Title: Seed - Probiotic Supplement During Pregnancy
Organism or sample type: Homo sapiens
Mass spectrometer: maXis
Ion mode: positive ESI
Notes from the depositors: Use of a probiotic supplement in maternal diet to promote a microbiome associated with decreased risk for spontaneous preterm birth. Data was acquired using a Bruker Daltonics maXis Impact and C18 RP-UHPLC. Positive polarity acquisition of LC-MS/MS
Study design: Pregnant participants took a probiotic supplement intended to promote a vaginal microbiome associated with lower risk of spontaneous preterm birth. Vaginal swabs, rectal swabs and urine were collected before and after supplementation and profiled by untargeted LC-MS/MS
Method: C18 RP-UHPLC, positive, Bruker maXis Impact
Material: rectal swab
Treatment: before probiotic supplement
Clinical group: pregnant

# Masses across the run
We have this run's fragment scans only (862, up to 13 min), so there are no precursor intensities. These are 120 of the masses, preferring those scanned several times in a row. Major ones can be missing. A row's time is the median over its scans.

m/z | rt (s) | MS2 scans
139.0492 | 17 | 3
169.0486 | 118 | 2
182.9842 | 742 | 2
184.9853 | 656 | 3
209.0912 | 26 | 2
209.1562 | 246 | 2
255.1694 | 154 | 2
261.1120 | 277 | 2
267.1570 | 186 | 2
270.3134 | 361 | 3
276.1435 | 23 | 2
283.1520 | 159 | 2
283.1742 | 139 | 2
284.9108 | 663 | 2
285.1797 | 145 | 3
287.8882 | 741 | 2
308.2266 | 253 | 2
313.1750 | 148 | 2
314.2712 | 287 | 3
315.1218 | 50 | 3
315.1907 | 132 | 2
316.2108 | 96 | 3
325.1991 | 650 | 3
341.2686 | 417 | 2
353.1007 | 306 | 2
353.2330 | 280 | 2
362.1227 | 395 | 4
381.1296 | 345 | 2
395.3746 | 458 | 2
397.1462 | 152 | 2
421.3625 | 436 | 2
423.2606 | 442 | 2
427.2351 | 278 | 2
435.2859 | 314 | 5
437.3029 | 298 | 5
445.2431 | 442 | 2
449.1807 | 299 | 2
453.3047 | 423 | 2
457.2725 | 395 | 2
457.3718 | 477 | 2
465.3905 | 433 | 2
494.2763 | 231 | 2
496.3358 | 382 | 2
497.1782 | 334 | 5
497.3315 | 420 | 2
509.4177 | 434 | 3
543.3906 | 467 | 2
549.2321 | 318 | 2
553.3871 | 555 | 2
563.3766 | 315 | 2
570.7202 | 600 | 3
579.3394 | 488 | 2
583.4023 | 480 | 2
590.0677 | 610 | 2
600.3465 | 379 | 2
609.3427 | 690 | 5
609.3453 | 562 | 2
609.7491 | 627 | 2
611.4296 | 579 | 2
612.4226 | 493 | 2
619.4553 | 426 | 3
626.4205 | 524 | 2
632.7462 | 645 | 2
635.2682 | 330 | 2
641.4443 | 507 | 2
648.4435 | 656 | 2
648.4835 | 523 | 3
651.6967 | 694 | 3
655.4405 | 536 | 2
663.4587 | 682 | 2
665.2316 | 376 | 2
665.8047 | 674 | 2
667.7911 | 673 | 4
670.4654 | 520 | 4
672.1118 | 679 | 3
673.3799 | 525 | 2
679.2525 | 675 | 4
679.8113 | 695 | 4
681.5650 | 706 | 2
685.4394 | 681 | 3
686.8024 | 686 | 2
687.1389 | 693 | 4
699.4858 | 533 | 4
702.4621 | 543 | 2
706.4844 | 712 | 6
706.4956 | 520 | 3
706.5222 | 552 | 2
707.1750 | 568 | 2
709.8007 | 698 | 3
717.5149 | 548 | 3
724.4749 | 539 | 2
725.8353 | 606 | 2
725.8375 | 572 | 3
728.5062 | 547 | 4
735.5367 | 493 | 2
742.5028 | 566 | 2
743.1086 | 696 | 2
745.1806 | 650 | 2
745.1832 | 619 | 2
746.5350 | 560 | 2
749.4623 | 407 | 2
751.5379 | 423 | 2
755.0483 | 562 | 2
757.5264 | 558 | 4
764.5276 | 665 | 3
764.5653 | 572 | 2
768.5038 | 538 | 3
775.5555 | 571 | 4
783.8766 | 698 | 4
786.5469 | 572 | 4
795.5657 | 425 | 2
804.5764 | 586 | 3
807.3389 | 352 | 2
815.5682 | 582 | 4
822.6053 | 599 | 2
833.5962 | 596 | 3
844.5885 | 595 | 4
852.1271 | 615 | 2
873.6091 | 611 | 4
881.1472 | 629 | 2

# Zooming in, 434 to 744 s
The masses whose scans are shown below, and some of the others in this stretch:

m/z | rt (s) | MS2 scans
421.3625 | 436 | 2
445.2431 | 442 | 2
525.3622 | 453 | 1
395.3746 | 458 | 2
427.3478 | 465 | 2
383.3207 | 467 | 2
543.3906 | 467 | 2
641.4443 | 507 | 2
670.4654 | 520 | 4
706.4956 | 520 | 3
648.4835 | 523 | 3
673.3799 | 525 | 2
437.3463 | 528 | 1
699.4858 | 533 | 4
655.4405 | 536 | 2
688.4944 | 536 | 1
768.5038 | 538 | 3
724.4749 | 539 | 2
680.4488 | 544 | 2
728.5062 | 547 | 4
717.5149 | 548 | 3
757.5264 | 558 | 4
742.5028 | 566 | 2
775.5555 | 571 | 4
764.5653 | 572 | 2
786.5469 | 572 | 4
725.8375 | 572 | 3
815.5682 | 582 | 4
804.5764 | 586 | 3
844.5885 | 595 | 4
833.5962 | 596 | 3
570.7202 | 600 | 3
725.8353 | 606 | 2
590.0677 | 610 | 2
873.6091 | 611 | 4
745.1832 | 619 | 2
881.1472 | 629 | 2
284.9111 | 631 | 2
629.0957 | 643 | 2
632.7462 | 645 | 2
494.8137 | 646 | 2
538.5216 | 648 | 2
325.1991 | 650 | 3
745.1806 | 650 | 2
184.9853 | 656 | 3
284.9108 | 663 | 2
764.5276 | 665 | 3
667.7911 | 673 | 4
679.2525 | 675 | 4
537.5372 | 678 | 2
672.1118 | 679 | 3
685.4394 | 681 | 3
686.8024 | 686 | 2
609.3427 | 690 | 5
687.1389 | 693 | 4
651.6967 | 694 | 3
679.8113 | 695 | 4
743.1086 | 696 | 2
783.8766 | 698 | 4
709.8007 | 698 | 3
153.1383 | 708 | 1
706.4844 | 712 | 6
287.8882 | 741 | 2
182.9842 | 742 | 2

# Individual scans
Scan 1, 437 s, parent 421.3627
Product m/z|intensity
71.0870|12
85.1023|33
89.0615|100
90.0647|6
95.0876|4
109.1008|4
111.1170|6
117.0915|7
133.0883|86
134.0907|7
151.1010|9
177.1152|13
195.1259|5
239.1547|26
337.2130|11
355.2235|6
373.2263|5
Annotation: Low-mass fragments fit 117.0915 C6H13O2+, 111.1170 C8H15+.

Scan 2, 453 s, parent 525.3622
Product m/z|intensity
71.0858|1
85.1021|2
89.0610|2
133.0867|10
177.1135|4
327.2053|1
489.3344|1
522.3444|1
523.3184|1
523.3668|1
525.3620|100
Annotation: Low-mass fragments fit 85.1021 C6H13+, 71.0858 C5H11+.

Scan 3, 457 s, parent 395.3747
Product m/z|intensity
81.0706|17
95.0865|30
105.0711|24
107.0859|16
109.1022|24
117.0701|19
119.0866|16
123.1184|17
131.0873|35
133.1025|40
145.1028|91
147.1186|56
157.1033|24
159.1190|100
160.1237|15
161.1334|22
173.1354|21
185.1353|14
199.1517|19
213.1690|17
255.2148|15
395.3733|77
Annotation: Low-mass fragments fit 107.0859 C8H11+, 81.0706 C6H9+.

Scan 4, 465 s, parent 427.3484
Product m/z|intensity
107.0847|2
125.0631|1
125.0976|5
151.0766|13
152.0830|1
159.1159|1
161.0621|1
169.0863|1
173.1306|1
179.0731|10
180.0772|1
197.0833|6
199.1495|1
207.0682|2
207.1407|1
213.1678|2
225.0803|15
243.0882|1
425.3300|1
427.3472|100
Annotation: Low-mass fragments fit 159.1159 C12H15+, 107.0847 C8H11+.

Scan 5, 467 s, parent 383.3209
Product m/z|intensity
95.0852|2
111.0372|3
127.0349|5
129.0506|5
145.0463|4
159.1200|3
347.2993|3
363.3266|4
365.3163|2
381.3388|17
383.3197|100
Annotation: Neutral losses: 2 H2O to 347.2993. Low-mass fragments fit 95.0852 C7H11+.

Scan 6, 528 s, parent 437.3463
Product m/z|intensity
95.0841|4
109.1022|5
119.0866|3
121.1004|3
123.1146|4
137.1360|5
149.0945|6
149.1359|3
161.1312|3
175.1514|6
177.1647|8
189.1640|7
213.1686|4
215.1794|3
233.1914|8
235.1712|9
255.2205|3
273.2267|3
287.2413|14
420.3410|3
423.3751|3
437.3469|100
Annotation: Low-mass fragments fit 161.1312 C12H17+, 121.1004 C9H13+.

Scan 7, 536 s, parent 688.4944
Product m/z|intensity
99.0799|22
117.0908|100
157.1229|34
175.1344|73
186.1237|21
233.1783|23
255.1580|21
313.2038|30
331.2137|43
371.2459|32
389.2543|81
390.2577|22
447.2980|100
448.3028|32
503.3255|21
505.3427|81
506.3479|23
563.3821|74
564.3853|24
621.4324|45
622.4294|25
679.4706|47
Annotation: Ion formula probably C37H70NO10+. Another ion of the same compound would help confirm this.

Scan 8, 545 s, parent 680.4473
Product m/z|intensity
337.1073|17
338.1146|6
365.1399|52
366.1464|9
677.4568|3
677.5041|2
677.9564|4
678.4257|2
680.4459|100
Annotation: Tentative formulas, best first: C34H67NO10P+, score 0.15.

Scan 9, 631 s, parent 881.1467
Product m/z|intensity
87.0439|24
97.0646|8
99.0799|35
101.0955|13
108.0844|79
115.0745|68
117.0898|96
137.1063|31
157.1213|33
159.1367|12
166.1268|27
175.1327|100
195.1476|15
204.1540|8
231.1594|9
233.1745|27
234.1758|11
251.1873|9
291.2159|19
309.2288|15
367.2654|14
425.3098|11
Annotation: Low-mass fragments fit 137.1063 C8H13N2+, 87.0439 C4H7O2+.

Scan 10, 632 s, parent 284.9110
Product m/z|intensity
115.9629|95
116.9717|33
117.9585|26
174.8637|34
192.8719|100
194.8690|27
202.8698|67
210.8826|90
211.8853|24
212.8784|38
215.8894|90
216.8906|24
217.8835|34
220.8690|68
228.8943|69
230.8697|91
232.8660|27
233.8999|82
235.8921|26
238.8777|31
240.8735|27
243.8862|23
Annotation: Likely inorganic or metal-containing ion.

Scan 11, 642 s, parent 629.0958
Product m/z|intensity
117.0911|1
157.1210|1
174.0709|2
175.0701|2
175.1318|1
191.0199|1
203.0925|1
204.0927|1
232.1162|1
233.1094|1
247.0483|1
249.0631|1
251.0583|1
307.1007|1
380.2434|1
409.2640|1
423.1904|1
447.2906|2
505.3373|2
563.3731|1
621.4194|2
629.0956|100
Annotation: Likely siloxane background ion. A better scan would help confirm this.

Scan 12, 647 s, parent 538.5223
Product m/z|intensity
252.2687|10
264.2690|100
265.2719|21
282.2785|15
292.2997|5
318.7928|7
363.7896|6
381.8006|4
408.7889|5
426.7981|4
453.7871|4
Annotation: Ion formula probably C34H68NO3+. A better scan would help confirm this.

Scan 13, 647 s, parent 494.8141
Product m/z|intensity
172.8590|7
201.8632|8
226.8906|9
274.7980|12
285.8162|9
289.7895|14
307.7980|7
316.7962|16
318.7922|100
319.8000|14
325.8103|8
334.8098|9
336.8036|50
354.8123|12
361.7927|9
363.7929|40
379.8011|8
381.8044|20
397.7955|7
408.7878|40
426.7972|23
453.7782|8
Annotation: Likely inorganic or metal-containing ion.

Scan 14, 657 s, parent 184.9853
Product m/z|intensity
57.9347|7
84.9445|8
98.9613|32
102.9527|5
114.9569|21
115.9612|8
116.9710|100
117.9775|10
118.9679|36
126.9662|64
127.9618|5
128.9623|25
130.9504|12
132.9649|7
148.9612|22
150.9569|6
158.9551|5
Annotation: Likely inorganic or metal-containing ion.

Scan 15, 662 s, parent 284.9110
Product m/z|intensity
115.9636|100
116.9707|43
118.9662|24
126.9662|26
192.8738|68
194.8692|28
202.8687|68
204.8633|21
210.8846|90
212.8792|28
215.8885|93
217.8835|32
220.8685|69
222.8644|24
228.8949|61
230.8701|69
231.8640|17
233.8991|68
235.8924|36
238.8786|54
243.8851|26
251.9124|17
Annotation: Likely inorganic or metal-containing ion.

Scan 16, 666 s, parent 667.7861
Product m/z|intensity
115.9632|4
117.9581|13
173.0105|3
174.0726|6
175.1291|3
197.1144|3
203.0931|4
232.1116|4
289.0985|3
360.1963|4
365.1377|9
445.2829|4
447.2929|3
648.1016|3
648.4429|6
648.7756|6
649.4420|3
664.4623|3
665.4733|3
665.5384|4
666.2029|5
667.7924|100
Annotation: Likely inorganic or metal-containing ion. A better scan would help confirm this.

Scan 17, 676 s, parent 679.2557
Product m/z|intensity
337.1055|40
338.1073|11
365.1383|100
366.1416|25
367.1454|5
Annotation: Tentative formulas, best first: C33H43O15+, score 0.39.

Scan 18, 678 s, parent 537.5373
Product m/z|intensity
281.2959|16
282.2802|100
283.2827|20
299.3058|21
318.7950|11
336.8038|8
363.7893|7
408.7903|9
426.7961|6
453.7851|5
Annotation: Composition C34H69N2O2+; not identified further.

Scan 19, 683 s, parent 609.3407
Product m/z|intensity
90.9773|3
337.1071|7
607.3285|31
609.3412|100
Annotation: Ion formula probably C34H50NaO8+. A better scan would help confirm this.

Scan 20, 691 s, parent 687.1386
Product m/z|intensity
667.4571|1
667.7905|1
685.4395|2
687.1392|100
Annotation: Likely inorganic or metal-containing ion. A better scan would help confirm this.

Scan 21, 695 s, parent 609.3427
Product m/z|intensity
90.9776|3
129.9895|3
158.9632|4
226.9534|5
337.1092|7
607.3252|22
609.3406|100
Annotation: Ion formula probably C34H50NaO8+. A better scan would help confirm this.

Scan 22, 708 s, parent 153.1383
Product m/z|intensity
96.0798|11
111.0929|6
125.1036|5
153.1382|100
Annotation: Composition C9H17N2+; not identified further. Class: Azepanes. A better scan would help confirm this.
Peaks: m/z 96.0798 C6H10N+ loss of C3H7N; m/z 153.1382 C9H17N2+ (precursor)

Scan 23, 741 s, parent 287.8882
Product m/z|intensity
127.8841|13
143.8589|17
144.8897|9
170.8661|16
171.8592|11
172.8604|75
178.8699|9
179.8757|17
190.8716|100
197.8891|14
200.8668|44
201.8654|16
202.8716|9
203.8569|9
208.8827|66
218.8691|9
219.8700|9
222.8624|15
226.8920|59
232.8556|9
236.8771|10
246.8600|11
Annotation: Likely inorganic or metal-containing ion.

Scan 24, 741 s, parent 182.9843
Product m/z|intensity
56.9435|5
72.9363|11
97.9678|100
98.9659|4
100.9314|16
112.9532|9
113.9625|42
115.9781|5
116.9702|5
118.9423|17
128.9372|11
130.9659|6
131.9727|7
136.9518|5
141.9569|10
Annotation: Likely inorganic or metal-containing ion.

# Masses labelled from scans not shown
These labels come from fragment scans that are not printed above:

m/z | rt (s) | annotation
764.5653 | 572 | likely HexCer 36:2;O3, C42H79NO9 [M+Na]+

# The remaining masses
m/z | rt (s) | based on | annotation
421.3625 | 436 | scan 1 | unknown
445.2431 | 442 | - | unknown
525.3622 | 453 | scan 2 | unknown
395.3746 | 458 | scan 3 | unknown
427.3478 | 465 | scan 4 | unknown
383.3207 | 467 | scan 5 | unknown
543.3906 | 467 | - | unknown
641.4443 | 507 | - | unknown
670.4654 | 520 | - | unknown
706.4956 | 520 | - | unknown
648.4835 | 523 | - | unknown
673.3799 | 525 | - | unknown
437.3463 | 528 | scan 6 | unknown
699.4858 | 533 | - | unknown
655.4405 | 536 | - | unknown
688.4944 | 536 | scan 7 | tentatively C37H70NO10+
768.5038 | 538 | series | probably an ethoxylated polymer, one of a series 44.026 Da apart in neutral mass
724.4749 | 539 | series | probably an ethoxylated polymer, one of a series 44.026 Da apart in neutral mass
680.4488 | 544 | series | probably an ethoxylated polymer, one of a series 44.026 Da apart in neutral mass
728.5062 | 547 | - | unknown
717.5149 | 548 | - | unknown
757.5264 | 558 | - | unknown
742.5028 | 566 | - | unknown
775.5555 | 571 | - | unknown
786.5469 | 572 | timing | probably [M+2Na-H]+ of the molecule that gives 764.5653 (likely HexCer 36:2;O3)
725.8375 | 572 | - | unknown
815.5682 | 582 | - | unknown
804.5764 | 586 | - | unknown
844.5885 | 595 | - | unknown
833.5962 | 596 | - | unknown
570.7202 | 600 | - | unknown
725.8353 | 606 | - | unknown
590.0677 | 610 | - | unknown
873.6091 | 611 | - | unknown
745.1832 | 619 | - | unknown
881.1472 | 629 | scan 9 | unknown
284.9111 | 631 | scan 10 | probably an inorganic or metal-containing ion
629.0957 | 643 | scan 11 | probably a siloxane background ion
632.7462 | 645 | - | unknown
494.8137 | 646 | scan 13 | probably an inorganic or metal-containing ion
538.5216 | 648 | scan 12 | tentatively C34H68NO3+
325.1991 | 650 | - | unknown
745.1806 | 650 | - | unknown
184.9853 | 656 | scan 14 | probably an inorganic or metal-containing ion
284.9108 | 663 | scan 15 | probably an inorganic or metal-containing ion
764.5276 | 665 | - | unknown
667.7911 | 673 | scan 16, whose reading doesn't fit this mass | unknown
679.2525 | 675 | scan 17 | unknown
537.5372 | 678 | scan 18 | probably C34H69N2O2+
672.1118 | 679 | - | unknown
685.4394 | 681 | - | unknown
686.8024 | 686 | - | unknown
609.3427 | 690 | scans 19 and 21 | tentatively C34H50NaO8+
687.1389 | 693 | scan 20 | probably an inorganic or metal-containing ion
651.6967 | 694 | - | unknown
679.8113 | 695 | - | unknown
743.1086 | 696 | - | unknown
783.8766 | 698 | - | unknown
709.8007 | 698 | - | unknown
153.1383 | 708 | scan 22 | probably C9H17N2+
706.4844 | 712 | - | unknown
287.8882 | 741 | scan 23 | probably an inorganic or metal-containing ion
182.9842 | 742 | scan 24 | probably an inorganic or metal-containing ion

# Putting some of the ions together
- At 572 s, 2 masses probably come from one molecule, likely HexCer 36:2;O3 (C42H79NO9): 764.5653 [M+Na]+ and 786.5469 [M+2Na-H]+.